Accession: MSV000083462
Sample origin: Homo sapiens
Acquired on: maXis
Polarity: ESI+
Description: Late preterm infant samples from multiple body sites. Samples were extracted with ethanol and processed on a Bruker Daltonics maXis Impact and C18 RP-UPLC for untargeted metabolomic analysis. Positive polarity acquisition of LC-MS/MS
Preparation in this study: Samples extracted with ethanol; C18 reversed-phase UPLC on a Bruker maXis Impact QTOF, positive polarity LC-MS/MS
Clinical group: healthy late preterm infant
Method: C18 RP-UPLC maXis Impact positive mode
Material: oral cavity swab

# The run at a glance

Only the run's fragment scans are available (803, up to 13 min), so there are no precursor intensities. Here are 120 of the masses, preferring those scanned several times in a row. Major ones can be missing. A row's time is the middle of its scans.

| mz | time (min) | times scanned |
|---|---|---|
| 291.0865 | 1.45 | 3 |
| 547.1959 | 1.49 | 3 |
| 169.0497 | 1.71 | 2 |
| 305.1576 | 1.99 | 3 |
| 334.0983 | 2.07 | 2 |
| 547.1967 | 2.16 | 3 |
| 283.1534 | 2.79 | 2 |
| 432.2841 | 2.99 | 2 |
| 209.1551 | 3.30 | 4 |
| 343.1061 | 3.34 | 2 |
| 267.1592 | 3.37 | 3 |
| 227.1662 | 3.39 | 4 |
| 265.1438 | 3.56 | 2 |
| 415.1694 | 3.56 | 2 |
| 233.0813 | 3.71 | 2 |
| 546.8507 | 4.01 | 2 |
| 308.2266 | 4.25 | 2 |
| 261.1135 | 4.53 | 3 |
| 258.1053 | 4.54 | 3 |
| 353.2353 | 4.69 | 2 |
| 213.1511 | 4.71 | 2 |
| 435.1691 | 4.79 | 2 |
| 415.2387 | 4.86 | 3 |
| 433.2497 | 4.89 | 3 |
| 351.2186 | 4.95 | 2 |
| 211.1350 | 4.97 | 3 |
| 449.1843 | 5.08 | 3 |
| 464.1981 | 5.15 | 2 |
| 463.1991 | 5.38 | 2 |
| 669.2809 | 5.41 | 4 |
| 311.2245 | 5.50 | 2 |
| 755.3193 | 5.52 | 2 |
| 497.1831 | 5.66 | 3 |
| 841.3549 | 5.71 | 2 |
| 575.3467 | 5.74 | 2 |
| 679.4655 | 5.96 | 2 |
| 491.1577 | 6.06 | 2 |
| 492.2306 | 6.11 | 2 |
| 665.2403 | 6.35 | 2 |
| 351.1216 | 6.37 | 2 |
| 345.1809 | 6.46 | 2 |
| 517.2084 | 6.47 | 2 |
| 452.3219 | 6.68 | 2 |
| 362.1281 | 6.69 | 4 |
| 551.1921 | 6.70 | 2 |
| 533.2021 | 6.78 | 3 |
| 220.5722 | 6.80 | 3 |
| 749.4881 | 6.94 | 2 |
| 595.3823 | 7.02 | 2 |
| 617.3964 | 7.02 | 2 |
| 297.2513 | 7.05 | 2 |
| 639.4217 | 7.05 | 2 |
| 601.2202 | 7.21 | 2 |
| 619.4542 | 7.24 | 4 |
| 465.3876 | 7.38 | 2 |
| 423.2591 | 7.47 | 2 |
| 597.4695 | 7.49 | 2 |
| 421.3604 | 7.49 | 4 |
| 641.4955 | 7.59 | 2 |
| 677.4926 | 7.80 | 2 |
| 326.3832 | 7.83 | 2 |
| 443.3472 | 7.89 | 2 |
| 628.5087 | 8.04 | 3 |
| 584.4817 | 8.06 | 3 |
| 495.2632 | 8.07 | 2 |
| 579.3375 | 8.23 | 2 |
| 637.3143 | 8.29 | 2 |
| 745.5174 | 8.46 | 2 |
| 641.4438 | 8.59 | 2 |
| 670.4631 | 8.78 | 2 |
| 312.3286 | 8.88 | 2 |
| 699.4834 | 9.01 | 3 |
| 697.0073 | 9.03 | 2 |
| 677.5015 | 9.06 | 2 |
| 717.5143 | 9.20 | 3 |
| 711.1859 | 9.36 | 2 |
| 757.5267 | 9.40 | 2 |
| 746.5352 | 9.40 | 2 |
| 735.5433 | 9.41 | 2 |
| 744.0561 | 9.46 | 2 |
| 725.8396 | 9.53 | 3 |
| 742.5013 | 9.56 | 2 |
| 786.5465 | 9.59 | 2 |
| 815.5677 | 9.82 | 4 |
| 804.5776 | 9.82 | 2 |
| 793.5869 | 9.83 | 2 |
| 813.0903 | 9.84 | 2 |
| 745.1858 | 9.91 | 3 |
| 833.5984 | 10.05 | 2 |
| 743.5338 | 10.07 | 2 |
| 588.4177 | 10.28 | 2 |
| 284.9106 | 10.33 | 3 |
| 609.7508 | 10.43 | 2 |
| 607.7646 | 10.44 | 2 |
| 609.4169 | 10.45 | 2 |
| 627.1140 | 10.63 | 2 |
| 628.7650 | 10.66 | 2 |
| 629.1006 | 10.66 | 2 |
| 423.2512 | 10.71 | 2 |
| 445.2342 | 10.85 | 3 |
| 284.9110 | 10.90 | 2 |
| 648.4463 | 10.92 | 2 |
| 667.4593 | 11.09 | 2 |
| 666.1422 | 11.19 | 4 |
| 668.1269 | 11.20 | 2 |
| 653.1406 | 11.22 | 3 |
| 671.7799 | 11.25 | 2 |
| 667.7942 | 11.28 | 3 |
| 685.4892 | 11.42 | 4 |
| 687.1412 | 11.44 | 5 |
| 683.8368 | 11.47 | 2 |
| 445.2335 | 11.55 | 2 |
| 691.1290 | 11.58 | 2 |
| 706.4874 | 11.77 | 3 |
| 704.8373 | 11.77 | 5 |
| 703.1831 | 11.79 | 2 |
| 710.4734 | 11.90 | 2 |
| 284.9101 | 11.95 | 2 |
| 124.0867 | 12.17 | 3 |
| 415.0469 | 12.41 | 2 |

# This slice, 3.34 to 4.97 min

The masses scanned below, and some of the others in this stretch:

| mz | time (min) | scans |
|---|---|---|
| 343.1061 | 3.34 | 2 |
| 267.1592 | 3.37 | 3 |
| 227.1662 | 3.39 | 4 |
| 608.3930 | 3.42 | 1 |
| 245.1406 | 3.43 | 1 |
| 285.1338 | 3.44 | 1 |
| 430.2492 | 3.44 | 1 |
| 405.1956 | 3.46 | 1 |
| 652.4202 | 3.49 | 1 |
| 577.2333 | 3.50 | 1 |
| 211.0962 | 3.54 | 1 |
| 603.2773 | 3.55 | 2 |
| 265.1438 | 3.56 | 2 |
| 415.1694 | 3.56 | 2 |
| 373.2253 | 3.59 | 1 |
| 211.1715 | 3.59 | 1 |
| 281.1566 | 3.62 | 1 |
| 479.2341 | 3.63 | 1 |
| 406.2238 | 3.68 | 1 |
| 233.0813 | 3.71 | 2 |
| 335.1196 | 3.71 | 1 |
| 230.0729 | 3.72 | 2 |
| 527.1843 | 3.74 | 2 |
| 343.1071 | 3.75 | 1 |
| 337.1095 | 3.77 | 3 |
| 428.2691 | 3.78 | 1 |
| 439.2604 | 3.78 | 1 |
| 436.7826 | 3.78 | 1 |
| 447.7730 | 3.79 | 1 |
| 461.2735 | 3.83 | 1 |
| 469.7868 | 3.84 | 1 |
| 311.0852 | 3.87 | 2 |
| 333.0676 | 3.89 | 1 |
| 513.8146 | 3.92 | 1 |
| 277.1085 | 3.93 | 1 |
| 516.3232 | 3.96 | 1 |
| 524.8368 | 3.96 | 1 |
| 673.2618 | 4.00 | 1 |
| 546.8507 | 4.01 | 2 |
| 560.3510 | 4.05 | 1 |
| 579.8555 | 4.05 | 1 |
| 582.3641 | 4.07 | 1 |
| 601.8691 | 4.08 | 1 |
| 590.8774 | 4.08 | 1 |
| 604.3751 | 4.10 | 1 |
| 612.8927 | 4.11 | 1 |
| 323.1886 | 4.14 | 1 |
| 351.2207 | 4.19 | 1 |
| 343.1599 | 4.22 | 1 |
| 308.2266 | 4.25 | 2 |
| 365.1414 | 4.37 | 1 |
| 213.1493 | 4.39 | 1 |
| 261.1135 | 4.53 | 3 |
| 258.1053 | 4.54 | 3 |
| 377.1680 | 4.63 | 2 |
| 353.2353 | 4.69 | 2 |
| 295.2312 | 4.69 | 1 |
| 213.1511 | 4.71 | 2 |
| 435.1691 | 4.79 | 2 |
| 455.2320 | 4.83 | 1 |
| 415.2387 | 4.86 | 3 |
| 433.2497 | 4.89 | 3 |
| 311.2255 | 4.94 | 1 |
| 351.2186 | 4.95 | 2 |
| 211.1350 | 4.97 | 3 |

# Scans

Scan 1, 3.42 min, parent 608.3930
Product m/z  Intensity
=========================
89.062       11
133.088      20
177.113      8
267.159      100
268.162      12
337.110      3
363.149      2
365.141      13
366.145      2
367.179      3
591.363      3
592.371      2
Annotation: [M+NH4]+ of C26H54O14; best candidate, uncertain: HO-PEG13-OH, OCCOCCOCCOCCOCCOCCOCCOCCOCCOCCOCCOCCOCCO. Class: Organooxygen compounds.
Peak formulas, by exact mass: 89.062 C4H9O2+; 133.088 C6H13O3+; 177.113 C8H17O4+; 267.159 C15H23O4+
Structure candidates for C26H54O14 [M+NH4]+, most likely first: HO-PEG13-OH, OCCOCCOCCOCCOCCOCCOCCOCCOCCOCCOCCOCCOCCO (69%); something else (31%)

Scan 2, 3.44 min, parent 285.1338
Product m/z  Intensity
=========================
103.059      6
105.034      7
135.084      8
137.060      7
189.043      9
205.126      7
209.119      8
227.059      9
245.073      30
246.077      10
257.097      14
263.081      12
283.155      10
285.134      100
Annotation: Ion formula C12H22NaO6+; adduct and structure open. This ion alone may not settle the call.

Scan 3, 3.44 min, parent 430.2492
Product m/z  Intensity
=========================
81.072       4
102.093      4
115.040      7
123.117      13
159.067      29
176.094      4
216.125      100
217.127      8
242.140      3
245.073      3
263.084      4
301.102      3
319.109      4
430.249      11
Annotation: Likely COC(=O)CCC(=O)OCCN1C(C)(C)CC(OC(=O)CCC(=O)OC)CC1(C)C (C21H35NO8, [M+H]+).
Peak formulas, by exact mass: 115.040 C5H7O3+ (piece *C(=O)CCC(=O)OC); 123.117 C9H15+; 159.067 C7H11O4+ (piece *CCOC(=O)CCC(=O)OC); 216.125 C10H18NO4+; 430.249 precursor
Structure candidates for C21H35NO8 [M+H]+, most likely first: COC(=O)CCC(=O)OCCN1C(C)(C)CC(OC(=O)CCC(=O)OC)CC1(C)C (77%); something else (23%)

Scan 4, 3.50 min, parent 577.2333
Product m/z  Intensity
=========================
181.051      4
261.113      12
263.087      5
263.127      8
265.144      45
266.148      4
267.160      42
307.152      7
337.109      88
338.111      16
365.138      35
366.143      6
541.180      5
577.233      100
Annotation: Likely formula C27H38O12 ([M+Na]+, ion C27H38NaO12+). This ion alone may not settle the call.
Peak formulas, by exact mass: 181.051 C9H9O4+; 577.233 precursor

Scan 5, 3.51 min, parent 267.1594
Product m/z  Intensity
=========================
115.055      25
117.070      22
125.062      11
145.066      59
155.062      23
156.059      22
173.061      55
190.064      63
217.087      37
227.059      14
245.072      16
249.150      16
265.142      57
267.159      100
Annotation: Tentative composition C15H23O4+. A better scan would help confirm this.

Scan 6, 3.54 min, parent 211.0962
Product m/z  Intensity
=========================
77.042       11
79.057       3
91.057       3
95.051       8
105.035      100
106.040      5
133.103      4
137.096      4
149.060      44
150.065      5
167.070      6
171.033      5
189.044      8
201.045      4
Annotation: Likely 2-(2-Hydroxyethoxy)ethyl benzoate, O=C(OCCOCCO)c1ccccc1 (C11H14O4, [M+H]+).
Peak formulas, by exact mass: 95.051 C6H7O+; 105.035 C7H5O+ benzoyl; 149.060 C9H9O2+ (piece *CCOC(=O)c1ccccc1); 167.070 C9H11O3+
Structure candidates for C11H14O4 [M+H]+, most likely first: 2-(2-Hydroxyethoxy)ethyl benzoate, O=C(OCCOCCO)c1ccccc1 (73%); something else (27%)

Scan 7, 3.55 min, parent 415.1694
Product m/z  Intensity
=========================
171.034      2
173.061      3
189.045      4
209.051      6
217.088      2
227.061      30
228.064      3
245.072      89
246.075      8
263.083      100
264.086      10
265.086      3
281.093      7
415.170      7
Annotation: Tentative composition C30H23O2+. Possibly formed in the source. Much of the strong signal is not assigned to this ion.

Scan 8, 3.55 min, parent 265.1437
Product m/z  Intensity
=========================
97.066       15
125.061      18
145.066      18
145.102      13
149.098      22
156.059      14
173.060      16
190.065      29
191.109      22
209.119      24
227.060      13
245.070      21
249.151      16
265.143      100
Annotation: Tentative composition C15H21O4+.
Peak formulas, by exact mass: 97.066 C6H9O+; 125.061 C7H9O2+; 145.066 C10H9O+; 145.102 C11H13+; 149.098 C10H13O+; 191.109 C12H15O2+; 209.119 C12H17O3+; 265.143 precursor

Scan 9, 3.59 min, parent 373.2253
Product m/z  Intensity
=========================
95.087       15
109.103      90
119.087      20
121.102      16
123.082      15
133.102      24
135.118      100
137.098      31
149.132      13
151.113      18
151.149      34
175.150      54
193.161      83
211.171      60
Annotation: Likely formula C19H32O7 ([M+H]+, ion C19H33O7+). A better scan would help confirm this.
Peak formulas, by exact mass: 95.087 C7H11+; 109.103 C8H13+; 119.087 C9H11+; 121.102 C9H13+; 123.082 C8H11O+; 133.102 C10H13+; 135.118 C10H15+; 137.098 C9H13O+; 149.132 C11H17+; 151.113 C10H15O+; 151.149 C11H19+; 175.150 C13H19+; 193.161 C13H21O+; 211.171 C13H23O2+
Structure candidates for C19H32O7 [M+H]+, most likely first: CC1=C(CCC(C)OC2OC(CO)C(O)C(O)C2O)C(C)(C)CC(=O)C1 (40%); something else (60%)

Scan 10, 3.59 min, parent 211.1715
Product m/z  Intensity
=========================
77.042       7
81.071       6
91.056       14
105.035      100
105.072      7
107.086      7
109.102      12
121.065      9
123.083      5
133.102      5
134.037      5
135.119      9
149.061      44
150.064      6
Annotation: Ion formula C13H23O2+; adduct and structure open.

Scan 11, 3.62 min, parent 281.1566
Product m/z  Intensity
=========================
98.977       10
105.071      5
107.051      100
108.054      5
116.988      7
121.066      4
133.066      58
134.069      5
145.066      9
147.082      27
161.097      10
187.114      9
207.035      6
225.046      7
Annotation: Tentative composition C19H21O2+.
Peak formulas, by exact mass: 105.071 C8H9+; 107.051 C7H7O+; 121.066 C8H9O+; 133.066 C9H9O+; 145.066 C10H9O+; 147.082 C10H11O+; 161.097 C11H13O+; 187.114 C13H15O+

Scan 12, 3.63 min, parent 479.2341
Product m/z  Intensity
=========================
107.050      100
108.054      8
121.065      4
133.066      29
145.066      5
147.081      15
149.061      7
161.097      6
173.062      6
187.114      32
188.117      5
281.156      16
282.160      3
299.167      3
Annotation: Tentative composition C25H35O9+. A better scan would help confirm this.
Peak formulas, by exact mass: 107.050 C7H7O+; 133.066 C9H9O+; 145.066 C10H9O+; 147.081 C10H11O+; 149.061 C9H9O2+; 161.097 C11H13O+; 173.062 C11H9O2+; 187.114 C13H15O+; 281.156 C19H21O2+
Structure candidates for C25H34O9 [M+H]+, most likely first: OCC1OC(OC(CCc2ccc(O)cc2)CC(O)CCc2ccc(O)cc2)C(O)C(O)C1O (37%); OCC1OC(OC(CCCCc2ccc(O)c(O)c2)CCc2ccc(O)cc2)C(O)C(O)C1O (3%); something else (60%)

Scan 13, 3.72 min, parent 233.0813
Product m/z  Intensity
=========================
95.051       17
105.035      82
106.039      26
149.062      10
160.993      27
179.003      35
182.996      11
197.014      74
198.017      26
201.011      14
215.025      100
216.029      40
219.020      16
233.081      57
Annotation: Ion formula C11H14NaO4+; adduct and structure open. This ion alone may not settle the call. Much of the strong signal is not assigned to this ion.

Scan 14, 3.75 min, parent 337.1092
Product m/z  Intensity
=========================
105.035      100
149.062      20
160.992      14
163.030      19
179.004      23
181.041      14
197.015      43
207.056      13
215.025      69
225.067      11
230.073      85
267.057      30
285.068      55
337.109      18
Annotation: Tentative composition C18H18NaO5+. A better scan would help confirm this. Much of the strong signal is not assigned to this ion.

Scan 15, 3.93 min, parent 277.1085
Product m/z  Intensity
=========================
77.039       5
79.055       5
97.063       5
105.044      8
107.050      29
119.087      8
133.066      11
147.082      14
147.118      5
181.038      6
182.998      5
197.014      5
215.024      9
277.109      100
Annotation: Tentative composition C15H17O5+. A better scan would help confirm this.
Peak formulas, by exact mass: 77.039 C6H5+; 79.055 C6H7+; 97.063 C6H9O+; 107.050 C7H7O+; 119.087 C9H11+; 133.066 C9H9O+; 147.082 C10H11O+; 147.118 C11H15+; 277.109 precursor

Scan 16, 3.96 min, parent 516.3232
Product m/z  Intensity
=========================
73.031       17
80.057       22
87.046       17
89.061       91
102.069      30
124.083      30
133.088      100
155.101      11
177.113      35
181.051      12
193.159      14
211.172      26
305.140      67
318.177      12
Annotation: Tentative composition C26H46NO9+. A better scan would help confirm this.
Peak formulas, by exact mass: 87.046 C4H7O2+; 89.061 C4H9O2+; 133.088 C6H13O3+; 177.113 C8H17O4+; 181.051 C9H9O4+; 193.159 C13H21O+; 211.172 C13H23O2+

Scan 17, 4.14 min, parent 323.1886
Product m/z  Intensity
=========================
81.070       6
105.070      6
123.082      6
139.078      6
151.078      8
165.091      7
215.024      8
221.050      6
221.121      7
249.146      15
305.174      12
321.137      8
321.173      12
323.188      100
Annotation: Tentative composition C18H27O5+. A better scan would help confirm this.
Peak formulas, by exact mass: 81.070 C6H9+; 105.070 C8H9+; 123.082 C8H11O+; 151.078 C9H11O2+; 165.091 C10H13O2+; 249.146 C15H21O3+; 305.174 C18H25O4+; 323.188 precursor

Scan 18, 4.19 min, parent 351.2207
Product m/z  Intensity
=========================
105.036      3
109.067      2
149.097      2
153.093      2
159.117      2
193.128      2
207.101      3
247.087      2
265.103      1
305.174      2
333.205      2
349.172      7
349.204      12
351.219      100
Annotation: Tentative composition C20H31O5+. A better scan would help confirm this.

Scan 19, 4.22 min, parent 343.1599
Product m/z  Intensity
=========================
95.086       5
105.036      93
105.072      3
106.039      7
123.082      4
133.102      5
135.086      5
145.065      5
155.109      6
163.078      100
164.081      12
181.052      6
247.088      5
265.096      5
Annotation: Tentative composition C18H20FN4O2+. A better scan would help confirm this.
Peak formulas, by exact mass: 95.086 C7H11+; 155.109 C9H15O2+; 265.096 C16H13N2O2+

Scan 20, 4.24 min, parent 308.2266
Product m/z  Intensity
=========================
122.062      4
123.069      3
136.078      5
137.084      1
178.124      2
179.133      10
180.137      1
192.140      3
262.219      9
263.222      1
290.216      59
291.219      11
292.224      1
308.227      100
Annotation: Likely formula C18H29NO3 ([M+H]+, ion C18H30NO3+).

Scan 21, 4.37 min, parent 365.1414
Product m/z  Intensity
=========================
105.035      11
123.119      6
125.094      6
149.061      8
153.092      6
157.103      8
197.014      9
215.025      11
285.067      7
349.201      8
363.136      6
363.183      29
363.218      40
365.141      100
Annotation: Tentative composition C18H19FN4NaO2+. This ion alone may not settle the call.

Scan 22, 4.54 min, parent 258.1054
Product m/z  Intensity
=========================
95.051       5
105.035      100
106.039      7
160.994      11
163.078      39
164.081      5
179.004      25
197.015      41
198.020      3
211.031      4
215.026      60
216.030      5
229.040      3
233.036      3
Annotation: Likely calcium adduct ion: CaC10H20NO4+.

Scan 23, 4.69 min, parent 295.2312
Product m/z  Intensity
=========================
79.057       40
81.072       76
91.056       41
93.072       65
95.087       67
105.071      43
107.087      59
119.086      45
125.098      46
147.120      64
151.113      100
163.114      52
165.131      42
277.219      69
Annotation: Likely formula C18H30O3 ([M+H]+, ion C18H31O3+).
Peak formulas, by exact mass: 81.072 C6H9+; 91.056 C7H7+; 95.087 C7H11+; 105.071 C8H9+; 107.087 C8H11+; 119.086 C9H11+; 125.098 C8H13O+; 151.113 C10H15O+; 277.219 C18H29O2+

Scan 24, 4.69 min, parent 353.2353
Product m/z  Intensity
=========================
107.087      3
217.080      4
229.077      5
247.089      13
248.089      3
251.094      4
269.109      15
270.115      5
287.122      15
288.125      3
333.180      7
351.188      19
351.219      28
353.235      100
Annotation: Tentative composition C20H33O5+. A better scan would help confirm this.

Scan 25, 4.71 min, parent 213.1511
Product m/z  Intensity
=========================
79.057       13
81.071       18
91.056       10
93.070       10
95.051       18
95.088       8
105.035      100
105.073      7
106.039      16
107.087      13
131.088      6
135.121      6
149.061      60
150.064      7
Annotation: Tentative composition C12H21O3+. A better scan would help confirm this.
Peak formulas, by exact mass: 81.071 C6H9+; 91.056 C7H7+; 93.070 C7H9+; 95.051 C6H7O+; 105.035 C7H5O+; 107.087 C8H11+; 131.088 C10H11+

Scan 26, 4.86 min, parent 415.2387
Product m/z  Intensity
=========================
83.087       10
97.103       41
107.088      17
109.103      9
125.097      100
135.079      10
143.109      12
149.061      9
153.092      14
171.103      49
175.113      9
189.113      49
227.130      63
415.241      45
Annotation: Tentative composition C21H35O8+.
Peak formulas, by exact mass: 83.087 C6H11+; 97.103 C7H13+; 109.103 C8H13+; 125.097 C8H13O+; 143.109 C8H15O2+; 149.061 C9H9O2+; 153.092 C9H13O2+; 171.103 C9H15O3+; 175.113 C12H15O+; 189.113 C9H17O4+; 227.130 C12H19O4+

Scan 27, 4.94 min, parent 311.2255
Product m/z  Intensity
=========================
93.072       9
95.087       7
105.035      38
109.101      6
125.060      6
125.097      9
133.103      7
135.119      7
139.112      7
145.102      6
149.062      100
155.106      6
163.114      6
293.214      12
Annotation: Tentative composition C18H31O4+.
Peak formulas, by exact mass: 95.087 C7H11+; 105.035 C7H5O+; 109.101 C8H13+; 125.060 C7H9O2+; 125.097 C8H13O+; 133.103 C10H13+; 135.119 C10H15+; 139.112 C9H15O+; 145.102 C11H13+; 149.062 C9H9O2+; 155.106 C9H15O2+; 163.114 C11H15O+; 293.214 C18H29O3+

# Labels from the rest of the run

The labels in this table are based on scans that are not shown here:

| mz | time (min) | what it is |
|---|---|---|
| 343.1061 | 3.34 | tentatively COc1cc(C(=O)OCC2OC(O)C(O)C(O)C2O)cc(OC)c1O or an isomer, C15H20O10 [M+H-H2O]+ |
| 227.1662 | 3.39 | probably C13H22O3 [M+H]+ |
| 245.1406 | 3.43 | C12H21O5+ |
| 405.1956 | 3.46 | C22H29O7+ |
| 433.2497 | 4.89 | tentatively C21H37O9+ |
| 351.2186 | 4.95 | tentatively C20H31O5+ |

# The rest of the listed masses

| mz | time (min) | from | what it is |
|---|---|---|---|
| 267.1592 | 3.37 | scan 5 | tentatively C15H23O4+ |
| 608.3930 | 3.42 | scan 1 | tentatively HO-PEG13-OH, C26H54O14 [M+NH4]+, usually a lab contaminant |
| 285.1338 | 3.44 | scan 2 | probably C12H22NaO6+ |
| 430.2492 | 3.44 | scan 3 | likely COC(=O)CCC(=O)OCCN1C(C)(C)CC(OC(=O)CCC(=O)OC)CC1(C)C, C21H35NO8 [M+H]+, usually a lab contaminant |
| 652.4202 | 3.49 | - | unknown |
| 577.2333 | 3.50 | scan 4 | probably C27H38O12 [M+Na]+ |
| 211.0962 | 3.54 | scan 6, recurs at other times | likely 2-(2-Hydroxyethoxy)ethyl benzoate, C11H14O4 [M+H]+, usually a lab contaminant (perhaps background, or a peak's tail) |
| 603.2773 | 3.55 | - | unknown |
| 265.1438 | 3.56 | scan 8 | tentatively C15H21O4+ |
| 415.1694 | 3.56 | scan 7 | tentatively C30H23O2+ (the spectrum may be mixed) |
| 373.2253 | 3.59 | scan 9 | probably C19H32O7 [M+H]+ |
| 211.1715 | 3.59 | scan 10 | probably C13H23O2+ |
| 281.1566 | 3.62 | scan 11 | tentatively C19H21O2+ |
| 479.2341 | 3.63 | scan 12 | tentatively C25H35O9+ |
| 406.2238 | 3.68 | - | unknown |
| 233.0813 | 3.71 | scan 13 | probably C11H14NaO4+ (the spectrum may be mixed) |
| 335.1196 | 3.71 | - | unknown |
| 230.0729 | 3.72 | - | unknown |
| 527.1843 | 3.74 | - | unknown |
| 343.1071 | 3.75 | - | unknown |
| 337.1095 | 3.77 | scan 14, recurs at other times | tentatively C18H18NaO5+ (the spectrum may be mixed) (perhaps background, or a peak's tail) |
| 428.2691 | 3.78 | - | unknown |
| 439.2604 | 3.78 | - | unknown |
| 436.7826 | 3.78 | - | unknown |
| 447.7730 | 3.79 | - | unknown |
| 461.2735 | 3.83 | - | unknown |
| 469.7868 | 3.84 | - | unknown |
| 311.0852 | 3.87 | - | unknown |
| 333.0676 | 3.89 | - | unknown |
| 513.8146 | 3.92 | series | probably an ethoxylated polymer, one of a series with steps of C2H4O |
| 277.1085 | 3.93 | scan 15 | tentatively C15H17O5+ |
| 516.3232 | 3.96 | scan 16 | tentatively C26H46NO9+, in a PEG-type series, so probably a contaminant |
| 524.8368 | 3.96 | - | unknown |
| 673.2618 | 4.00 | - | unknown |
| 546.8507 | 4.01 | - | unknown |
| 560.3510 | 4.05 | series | probably an ethoxylated polymer, one of a series with steps of C2H4O |
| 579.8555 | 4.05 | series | probably an ethoxylated polymer, one of a series with steps of C2H4O |
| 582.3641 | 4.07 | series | probably an ethoxylated polymer, one of a series with steps of C2H4O |
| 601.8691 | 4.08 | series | probably an ethoxylated polymer, one of a series with steps of C2H4O |
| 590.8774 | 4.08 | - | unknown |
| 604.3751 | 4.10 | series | probably an ethoxylated polymer, one of a series with steps of C2H4O |
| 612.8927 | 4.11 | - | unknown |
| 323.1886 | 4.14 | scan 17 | tentatively C18H27O5+ |
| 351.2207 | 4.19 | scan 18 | tentatively C20H31O5+ |
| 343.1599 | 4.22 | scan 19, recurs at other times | tentatively C18H20FN4O2+ (perhaps background, or a peak's tail) |
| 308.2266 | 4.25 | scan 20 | probably C18H29NO3 [M+H]+ |
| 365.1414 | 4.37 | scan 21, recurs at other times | tentatively C18H19FN4NaO2+ (perhaps background, or a peak's tail) |
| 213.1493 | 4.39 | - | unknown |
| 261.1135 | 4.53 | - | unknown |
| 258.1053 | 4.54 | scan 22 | probably a calcium adduct ion |
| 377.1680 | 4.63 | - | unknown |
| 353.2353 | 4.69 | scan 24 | tentatively C20H33O5+ |
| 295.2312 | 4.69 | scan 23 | probably C18H30O3 [M+H]+ |
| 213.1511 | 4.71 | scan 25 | tentatively C12H21O3+ |
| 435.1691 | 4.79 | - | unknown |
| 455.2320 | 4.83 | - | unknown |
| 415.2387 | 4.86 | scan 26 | tentatively C21H35O8+ |
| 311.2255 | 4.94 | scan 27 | tentatively C18H31O4+ |
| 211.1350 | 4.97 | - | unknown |